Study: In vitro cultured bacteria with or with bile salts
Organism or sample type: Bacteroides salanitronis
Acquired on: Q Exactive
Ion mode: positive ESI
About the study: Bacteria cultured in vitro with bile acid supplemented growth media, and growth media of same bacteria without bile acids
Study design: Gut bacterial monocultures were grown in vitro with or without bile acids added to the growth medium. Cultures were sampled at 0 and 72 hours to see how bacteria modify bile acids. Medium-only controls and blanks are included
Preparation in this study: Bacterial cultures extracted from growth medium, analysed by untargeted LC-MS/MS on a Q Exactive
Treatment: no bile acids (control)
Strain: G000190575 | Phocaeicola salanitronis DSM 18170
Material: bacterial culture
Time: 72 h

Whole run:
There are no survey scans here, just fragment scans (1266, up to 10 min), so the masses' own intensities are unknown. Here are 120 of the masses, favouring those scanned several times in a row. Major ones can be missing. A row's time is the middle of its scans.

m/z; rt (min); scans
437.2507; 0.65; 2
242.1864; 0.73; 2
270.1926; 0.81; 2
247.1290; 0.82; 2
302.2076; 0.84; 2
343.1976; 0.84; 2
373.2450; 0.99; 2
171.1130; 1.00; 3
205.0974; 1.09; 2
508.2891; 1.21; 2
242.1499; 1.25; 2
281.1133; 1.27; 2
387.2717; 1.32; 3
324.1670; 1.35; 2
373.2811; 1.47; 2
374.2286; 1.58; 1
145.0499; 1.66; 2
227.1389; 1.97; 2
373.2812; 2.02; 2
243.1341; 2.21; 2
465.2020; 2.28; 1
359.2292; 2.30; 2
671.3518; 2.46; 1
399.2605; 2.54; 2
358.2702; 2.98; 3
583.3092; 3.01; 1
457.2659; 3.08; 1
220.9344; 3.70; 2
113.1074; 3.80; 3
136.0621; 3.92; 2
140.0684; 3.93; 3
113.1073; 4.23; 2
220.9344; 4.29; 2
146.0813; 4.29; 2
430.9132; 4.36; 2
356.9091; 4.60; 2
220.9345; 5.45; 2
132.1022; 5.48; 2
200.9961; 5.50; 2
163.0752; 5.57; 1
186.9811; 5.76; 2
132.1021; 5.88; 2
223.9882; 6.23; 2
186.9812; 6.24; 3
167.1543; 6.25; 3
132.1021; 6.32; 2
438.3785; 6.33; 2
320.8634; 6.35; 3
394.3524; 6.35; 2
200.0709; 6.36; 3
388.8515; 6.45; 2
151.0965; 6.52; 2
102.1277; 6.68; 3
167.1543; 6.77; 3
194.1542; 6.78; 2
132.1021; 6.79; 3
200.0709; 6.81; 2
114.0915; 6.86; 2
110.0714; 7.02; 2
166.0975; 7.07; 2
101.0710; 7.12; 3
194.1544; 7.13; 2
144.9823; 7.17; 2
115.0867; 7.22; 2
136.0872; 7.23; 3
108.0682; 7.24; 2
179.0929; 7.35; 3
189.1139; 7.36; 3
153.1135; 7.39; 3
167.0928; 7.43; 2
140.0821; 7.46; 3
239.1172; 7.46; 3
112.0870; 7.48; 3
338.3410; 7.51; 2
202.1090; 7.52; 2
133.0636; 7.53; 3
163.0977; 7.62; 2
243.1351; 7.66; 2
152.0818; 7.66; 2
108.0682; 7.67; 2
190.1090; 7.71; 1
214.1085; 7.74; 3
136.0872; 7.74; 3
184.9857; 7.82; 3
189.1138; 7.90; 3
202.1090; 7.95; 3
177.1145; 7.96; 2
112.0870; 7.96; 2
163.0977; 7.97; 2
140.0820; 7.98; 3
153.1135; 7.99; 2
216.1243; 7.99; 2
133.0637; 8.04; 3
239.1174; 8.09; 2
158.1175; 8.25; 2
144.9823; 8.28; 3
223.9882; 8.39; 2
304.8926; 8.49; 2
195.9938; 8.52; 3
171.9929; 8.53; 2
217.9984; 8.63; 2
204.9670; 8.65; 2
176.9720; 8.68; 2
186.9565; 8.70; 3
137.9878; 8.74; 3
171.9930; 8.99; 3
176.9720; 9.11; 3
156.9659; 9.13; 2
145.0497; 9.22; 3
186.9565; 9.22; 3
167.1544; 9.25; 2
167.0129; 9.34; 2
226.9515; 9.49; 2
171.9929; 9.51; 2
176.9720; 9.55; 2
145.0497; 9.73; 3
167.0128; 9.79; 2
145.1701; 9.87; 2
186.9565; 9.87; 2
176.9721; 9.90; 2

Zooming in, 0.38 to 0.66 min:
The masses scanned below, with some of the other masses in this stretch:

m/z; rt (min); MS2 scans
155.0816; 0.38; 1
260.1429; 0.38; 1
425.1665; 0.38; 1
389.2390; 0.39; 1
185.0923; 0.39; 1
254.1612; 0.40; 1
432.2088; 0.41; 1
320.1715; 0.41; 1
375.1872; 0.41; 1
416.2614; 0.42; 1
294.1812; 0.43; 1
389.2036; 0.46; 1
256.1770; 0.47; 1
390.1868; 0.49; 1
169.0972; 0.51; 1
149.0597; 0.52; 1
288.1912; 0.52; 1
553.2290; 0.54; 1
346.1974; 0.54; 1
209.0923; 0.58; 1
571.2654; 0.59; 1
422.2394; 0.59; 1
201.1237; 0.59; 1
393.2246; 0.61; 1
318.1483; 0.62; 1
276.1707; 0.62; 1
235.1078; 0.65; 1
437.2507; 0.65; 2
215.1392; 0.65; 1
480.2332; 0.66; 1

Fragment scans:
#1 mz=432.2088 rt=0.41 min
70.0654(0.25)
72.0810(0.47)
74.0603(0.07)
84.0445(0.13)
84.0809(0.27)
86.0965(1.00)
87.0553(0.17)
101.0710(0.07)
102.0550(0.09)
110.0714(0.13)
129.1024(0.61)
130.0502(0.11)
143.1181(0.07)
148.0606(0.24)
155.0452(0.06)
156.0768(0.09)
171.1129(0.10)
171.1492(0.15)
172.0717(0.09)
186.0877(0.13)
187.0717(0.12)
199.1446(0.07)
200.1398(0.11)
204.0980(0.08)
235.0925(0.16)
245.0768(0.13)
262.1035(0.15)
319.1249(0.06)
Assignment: C17H30N5O8+; most likely C17H29N5O8 as [M+H]+. No structure assigned. Confidence 0.98.
Candidates for C17H29N5O8 [M+H]+, with the chance of each: CCC(C)C(N)C(=O)NCC(=O)NC(CC(N)=O)C(=O)NC(CCC(=O)O)C(=O)O (in silico), p=0.10 | none of these, p=0.90

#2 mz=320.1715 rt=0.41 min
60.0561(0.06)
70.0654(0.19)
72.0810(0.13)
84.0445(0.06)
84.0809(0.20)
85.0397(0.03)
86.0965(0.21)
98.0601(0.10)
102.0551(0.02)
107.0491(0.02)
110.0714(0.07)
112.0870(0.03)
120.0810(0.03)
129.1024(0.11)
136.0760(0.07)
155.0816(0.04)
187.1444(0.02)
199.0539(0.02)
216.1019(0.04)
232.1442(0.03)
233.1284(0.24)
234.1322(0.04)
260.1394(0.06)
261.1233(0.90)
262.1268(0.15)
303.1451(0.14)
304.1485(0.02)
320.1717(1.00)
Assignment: Likely N=C(N)NCCCC1NC(=O)C(Cc2ccc(O)cc2)NC1=O or a close isomer (C15H21N5O3, [M+H]+). Confidence 0.71.

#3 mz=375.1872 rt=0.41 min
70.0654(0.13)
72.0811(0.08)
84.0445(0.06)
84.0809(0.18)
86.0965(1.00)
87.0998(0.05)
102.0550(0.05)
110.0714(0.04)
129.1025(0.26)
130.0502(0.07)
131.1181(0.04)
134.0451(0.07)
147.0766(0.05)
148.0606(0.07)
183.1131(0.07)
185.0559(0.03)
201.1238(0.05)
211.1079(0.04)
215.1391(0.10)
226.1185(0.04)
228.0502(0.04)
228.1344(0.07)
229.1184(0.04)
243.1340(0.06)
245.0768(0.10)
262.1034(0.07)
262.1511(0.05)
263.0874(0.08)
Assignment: Tentatively Ile-Glu-Asn, CCC(C)C(N)C(=O)NC(CCC(=O)O)C(=O)NC(CC(N)=O)C(=O)O or a related isomer (C15H26N4O7, [M+H]+). Confidence 0.51.

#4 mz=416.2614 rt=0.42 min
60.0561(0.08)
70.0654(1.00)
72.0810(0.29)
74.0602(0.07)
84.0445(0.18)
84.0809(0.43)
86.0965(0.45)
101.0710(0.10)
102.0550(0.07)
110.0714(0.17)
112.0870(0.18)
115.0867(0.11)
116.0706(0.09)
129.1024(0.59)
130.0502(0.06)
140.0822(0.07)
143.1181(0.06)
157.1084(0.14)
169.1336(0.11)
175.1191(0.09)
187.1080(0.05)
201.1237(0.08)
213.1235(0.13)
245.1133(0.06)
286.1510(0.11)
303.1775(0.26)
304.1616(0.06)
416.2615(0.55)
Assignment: Tentatively Ile-Gln-Arg, CCC(C)C(N)C(=O)NC(CCC(N)=O)C(=O)NC(CCCN=C(N)N)C(=O)O or a related isomer (C17H33N7O5, [M+H]+). Confidence 0.51. Class: Polypeptides.

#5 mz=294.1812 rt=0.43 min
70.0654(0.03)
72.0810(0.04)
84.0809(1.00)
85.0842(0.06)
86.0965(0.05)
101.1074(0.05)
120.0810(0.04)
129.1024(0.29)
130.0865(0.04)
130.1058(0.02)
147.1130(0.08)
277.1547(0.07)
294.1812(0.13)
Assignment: Tentatively Lysylphenylalanine, NCCCCC(N)C(=O)NC(Cc1ccccc1)C(=O)O or a related isomer (C15H23N3O3, [M+H]+). Confidence 0.58. Class: Carboxylic acids and derivatives.

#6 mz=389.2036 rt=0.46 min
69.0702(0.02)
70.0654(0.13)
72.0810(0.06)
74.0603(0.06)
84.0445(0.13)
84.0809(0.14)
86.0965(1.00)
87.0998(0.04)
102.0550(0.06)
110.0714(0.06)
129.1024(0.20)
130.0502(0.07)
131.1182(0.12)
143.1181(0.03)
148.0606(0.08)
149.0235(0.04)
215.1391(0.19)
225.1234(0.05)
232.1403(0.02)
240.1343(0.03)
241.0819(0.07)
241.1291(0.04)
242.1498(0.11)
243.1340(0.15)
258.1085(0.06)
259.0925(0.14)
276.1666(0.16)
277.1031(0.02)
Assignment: C16H29N4O7+; most likely C16H28N4O7 as [M+H]+. No structure assigned. Confidence 1.00.
Candidates for C16H28N4O7 [M+H]+, with the chance of each: Ile-Gln-Glu, CCC(C)C(N)C(=O)NC(CCC(N)=O)C(=O)NC(CCC(=O)O)C(=O)O, p=0.06 | Leu-Gln-Glu, CC(C)CC(N)C(=O)NC(CCC(N)=O)C(=O)NC(CCC(=O)O)C(=O)O, p=0.04 | Ile-Glu-Gln, CCC(C)C(N)C(=O)NC(CCC(=O)O)C(=O)NC(CCC(N)=O)C(=O)O, p=0.03 | none of these, p=0.87

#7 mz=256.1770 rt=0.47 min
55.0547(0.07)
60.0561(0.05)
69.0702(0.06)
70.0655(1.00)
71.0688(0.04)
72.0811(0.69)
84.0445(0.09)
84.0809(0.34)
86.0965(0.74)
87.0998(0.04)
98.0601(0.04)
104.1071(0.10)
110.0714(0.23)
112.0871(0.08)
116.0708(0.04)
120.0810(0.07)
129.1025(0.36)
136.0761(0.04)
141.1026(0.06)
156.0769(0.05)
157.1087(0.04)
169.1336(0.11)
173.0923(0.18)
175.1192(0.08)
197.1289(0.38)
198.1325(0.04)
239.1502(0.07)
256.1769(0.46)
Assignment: C11H22N5O2+; most likely C11H21N5O2 as [M+H]+. No structure assigned. A better scan would help confirm this. Confidence 0.82.
Candidates for C11H21N5O2 [M+H]+, with the chance of each: CC(C)C1NC(=O)C(CCCNC(=N)N)NC1=O (in silico), p=0.12 | CC1CC(C(N)=O)NC(=O)C1CCCN=C(N)N, p=0.03 | CC1CC(NC(=O)CCCCN=C(N)N)C(=O)N1, p=0.03 | none of these, p=0.82

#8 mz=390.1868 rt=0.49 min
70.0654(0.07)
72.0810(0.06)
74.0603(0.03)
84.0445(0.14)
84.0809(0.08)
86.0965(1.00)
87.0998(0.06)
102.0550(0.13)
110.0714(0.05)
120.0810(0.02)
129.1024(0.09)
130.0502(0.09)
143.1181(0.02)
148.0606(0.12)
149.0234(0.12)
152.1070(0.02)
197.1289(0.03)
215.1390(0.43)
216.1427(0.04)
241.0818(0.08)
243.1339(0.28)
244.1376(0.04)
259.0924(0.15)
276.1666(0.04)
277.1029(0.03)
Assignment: Tentatively Leu-Glu-Glu, CC(C)CC(N)C(=O)NC(CCC(=O)O)C(=O)NC(CCC(=O)O)C(=O)O or a related isomer (C16H27N3O8, [M+H]+). Confidence 0.52.
Candidates for C16H27N3O8 [M+H]+, with the chance of each: Leu-Glu-Glu, CC(C)CC(N)C(=O)NC(CCC(=O)O)C(=O)NC(CCC(=O)O)C(=O)O, p=0.40 | Ile-Glu-Glu, CCC(C)C(N)C(=O)NC(CCC(=O)O)C(=O)NC(CCC(=O)O)C(=O)O, p=0.06 | none of these, p=0.54

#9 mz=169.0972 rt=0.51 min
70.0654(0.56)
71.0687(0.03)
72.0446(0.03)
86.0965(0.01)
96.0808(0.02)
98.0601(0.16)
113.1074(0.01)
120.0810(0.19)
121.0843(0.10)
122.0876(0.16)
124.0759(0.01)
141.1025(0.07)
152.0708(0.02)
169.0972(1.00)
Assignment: C8H13N2O2+; most likely C8H12N2O2 as [M+H]+. No structure assigned. Confidence 0.98. Class: Carboxylic acids and derivatives.
Candidates for C8H12N2O2 [M+H]+, with the chance of each: Cyclo(-Ala-Pro), CC1N=C(O)C2CCCN2C1=O, p=0.48 | none of these, p=0.52

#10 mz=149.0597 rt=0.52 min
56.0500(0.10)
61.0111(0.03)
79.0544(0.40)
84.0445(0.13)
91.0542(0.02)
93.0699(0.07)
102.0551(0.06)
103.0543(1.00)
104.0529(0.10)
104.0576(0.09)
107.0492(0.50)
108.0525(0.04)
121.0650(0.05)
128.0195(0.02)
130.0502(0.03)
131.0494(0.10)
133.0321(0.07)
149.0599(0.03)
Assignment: C9H9O2+; most likely C9H8O2 as [M+H]+. No structure assigned. Confidence 0.99.

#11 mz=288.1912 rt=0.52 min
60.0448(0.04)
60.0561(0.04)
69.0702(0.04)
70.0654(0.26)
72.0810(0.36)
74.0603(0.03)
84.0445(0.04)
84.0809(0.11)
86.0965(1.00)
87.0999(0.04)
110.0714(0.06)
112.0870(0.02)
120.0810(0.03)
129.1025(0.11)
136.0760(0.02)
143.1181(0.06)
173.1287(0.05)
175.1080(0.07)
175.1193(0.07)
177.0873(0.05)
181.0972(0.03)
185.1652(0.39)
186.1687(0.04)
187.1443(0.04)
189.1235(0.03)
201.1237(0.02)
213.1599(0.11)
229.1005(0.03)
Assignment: Tentatively Ile-Val-Gly, CCC(C)C(N)C(=O)NC(C(=O)NCC(=O)O)C(C)C or a related isomer (C13H25N3O4, [M+H]+). Confidence 0.50.
Candidates for C13H25N3O4 [M+H]+, with the chance of each: Ile-Val-Gly, CCC(C)C(N)C(=O)NC(C(=O)NCC(=O)O)C(C)C, p=0.43 | Val-Ile-Gly, CCC(C)C(NC(=O)C(N)C(C)C)C(=O)NCC(=O)O, p=0.04 | none of these, p=0.53

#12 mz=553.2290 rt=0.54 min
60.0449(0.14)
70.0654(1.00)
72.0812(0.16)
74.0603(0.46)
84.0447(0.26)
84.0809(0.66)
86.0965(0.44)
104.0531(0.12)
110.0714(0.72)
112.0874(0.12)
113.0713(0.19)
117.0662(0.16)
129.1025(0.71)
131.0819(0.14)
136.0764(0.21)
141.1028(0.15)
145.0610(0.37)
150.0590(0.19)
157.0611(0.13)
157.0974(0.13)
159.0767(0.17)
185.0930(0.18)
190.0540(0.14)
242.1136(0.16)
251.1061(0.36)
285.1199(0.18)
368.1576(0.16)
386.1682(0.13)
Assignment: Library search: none. Formula: undetermined. By mass alone: 129.1025 C6H13N2O+, 110.0714 C5H8N3+, 84.0809 C5H10N+, 74.0603 C3H8NO+, 70.0654 C4H8N+. Often a marker: 110.0714 (histidine immonium), 84.0809 (lysine or pipecolate immonium), 70.0654 (proline immonium); isomers are possible.

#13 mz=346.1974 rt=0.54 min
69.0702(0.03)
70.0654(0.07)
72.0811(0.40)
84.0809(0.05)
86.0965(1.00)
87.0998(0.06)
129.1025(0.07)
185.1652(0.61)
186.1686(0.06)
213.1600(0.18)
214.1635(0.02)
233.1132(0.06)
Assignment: C15H28N3O6+; most likely C15H27N3O6 as [M+H]+. No structure assigned. Confidence 0.98.
Candidates for C15H27N3O6 [M+H]+, with the chance of each: Val-Leu-Asp, CC(C)CC(NC(=O)C(N)C(C)C)C(=O)NC(CC(=O)O)C(=O)O, p=0.11 | Val-Ile-Asp, CCC(C)C(NC(=O)C(N)C(C)C)C(=O)NC(CC(=O)O)C(=O)O, p=0.05 | Leu-Val-Asp, CC(C)CC(N)C(=O)NC(C(=O)NC(CC(=O)O)C(=O)O)C(C)C, p=0.03 | none of these, p=0.81

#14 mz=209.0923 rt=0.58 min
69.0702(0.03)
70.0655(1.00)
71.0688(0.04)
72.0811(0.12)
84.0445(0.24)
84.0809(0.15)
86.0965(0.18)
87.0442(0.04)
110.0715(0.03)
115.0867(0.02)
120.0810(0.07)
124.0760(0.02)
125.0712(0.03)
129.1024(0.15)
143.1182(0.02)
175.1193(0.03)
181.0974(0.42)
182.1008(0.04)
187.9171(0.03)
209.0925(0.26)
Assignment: The ion is C10H13N2O3+. Confidence 0.98.
Candidates, with the chance of each: 1,7-diazatricyclo[7.3.0.03,7]dodecane-2,6,8-trione, O=C1C2CCC(=O)N2C(=O)C2CCCN12 as [M+H]+, p=0.25 | Cyclo(Pro-Glu), O=C(O)CCC1NC(=O)C2CCCN2C1=O as [M+H-H2O]+, p=0.06 | PyroGlu-Pro, O=C1CCC(C(=O)N2CCCC2C(=O)O)N1 as [M+H-H2O]+, p=0.03 | none of these, p=0.66

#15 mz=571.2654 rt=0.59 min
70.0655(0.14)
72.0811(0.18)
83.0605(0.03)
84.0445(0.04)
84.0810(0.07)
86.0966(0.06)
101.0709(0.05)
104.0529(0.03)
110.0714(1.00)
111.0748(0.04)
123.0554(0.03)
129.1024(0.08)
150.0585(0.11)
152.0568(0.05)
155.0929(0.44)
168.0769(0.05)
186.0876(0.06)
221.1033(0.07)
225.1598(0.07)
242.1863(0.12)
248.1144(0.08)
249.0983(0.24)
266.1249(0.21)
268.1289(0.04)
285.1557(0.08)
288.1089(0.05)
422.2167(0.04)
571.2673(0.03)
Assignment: Assigned ions: 155.0929 C6H11N4O+, 110.0714 C5H8N3+. Tentatively CSCCC(NC(=O)C(NC(=O)CNC(=O)C(CCC(N)=O)NC(=O)C(N)Cc1cnc[nH]1)C(C)C)C(=O)O or a related isomer (C23H38N8O7S, [M+H]+). Confidence 0.61.

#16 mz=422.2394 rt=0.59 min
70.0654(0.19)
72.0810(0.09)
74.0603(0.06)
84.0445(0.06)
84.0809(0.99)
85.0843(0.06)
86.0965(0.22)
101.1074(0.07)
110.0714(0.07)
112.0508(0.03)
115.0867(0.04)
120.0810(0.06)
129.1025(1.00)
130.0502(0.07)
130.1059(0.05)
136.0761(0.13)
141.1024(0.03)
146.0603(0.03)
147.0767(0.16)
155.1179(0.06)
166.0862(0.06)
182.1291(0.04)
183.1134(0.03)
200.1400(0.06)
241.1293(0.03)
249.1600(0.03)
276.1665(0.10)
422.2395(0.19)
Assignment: C20H32N5O5+; most likely C20H31N5O5 as [M+H]+. No structure assigned. Confidence 0.81.

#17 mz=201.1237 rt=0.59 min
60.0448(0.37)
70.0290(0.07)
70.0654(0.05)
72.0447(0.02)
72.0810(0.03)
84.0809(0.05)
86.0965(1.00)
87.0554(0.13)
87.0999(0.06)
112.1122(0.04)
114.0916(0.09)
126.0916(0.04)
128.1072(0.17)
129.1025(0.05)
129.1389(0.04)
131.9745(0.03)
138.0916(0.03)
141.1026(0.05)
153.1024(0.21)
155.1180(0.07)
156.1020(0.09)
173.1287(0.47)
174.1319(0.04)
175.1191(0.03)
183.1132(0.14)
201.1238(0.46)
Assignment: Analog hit: Ser-Ile | CCC(C)C(NC(=O)C(N)CO)C(=O)O | [M+H]+ | delta -18.0106 | -H2O. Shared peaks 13, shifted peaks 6. That gives C9H17N2O3+. The link is tentative.

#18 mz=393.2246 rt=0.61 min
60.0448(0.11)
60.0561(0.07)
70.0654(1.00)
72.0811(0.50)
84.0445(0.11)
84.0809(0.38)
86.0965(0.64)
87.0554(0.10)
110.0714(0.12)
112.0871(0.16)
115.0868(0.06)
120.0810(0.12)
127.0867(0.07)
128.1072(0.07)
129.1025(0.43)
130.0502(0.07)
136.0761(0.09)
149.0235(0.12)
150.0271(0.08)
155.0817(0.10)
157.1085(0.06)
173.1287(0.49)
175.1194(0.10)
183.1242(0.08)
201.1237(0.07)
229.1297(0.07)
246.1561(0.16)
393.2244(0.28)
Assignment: Fragment formulas: 86.0965 C5H12N+, 70.0654 C4H8N+. Tentative composition C18H29N6O4+. Confidence 0.58.
Candidates for C18H28N6O4 [M+H]+, with the chance of each: CC(NC(=O)C(Cc1ccccc1)NC(=O)C(N)CCCN=C(N)N)C(=O)O, p=0.21 | Ala-Arg-Phe, CC(N)C(=O)NC(CCCN=C(N)N)C(=O)NC(Cc1ccccc1)C(=O)O, p=0.08 | CNCC(=O)NC(CCCN=C(N)N)C(=O)NC(Cc1ccccc1)C(=O)O (in silico), p=0.05 | Ala-Phe-Arg, CC(N)C(=O)NC(Cc1ccccc1)C(=O)NC(CCCN=C(N)N)C(=O)O, p=0.04 | Arg-Ala-Phe, CC(NC(=O)C(N)CCCN=C(N)N)C(=O)NC(Cc1ccccc1)C(=O)O, p=0.04 | none of these, p=0.58

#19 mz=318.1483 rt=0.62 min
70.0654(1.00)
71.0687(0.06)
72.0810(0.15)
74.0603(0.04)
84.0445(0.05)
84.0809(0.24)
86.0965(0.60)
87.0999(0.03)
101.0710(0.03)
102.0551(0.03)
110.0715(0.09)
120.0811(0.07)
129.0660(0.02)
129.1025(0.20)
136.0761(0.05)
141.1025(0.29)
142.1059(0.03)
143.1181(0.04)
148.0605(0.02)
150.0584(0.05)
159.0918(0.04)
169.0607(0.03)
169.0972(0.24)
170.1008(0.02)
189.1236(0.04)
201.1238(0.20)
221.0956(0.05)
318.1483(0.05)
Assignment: Tentatively Pro-Ala-Met, CSCCC(NC(=O)C(C)NC(=O)C1CCCN1)C(=O)O or a related isomer (C13H23N3O4S, [M+H]+). Confidence 0.53.

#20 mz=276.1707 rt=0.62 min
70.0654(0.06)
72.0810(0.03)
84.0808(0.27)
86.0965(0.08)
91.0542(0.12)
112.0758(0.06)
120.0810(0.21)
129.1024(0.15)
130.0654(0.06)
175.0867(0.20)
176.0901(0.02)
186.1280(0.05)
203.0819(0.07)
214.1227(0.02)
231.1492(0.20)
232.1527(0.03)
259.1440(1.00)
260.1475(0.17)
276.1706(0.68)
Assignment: The ion is C15H22N3O2+. Confidence 1.00. Class: Carboxylic acids and derivatives.
Candidates for C15H21N3O2 [M+H]+, with the chance of each: 3-(4-aminobutyl)-6-benzylpiperazine-2,5-dione, NCCCCC1NC(=O)C(Cc2ccccc2)NC1=O, p=0.41 | none of these, p=0.59

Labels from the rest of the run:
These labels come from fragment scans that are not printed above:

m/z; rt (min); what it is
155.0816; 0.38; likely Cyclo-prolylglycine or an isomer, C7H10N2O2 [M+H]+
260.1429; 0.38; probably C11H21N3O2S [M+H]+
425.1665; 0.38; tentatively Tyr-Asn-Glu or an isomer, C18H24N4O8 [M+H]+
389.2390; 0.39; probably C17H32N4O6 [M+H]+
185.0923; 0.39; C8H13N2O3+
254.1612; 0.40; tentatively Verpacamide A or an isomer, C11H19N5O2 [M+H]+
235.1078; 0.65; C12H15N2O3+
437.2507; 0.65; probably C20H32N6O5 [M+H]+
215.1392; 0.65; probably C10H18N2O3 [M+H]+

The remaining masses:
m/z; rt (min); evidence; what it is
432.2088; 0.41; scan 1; probably C17H29N5O8 [M+H]+
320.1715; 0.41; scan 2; likely N=C(N)NCCCC1NC(=O)C(Cc2ccc(O)cc2)NC1=O or an isomer, C15H21N5O3 [M+H]+
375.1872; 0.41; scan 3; tentatively Ile-Glu-Asn or an isomer, C15H26N4O7 [M+H]+
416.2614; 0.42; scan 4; tentatively Ile-Gln-Arg or an isomer, C17H33N7O5 [M+H]+
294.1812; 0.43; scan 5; tentatively Lysylphenylalanine or an isomer, C15H23N3O3 [M+H]+
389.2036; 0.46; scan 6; probably C16H28N4O7 [M+H]+
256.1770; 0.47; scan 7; probably C11H21N5O2 [M+H]+
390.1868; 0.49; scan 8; tentatively Leu-Glu-Glu or an isomer, C16H27N3O8 [M+H]+
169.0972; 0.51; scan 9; probably C8H12N2O2 [M+H]+
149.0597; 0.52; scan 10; probably C9H8O2 [M+H]+
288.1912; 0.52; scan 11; tentatively Ile-Val-Gly or an isomer, C13H25N3O4 [M+H]+
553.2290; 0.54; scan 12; unknown
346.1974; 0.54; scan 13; probably C15H27N3O6 [M+H]+
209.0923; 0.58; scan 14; C10H13N2O3+
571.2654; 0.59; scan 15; tentatively CSCCC(NC(=O)C(NC(=O)CNC(=O)C(CCC(N)=O)NC(=O)C(N)Cc1cnc[nH]1)C(C)C)C(=O)O or an isomer, C23H38N8O7S [M+H]+
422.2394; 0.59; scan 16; probably C20H31N5O5 [M+H]+
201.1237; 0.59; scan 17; C9H17N2O3+
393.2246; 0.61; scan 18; tentatively C18H29N6O4+
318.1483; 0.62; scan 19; tentatively Pro-Ala-Met or an isomer, C13H23N3O4S [M+H]+
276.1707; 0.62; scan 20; C15H22N3O2+
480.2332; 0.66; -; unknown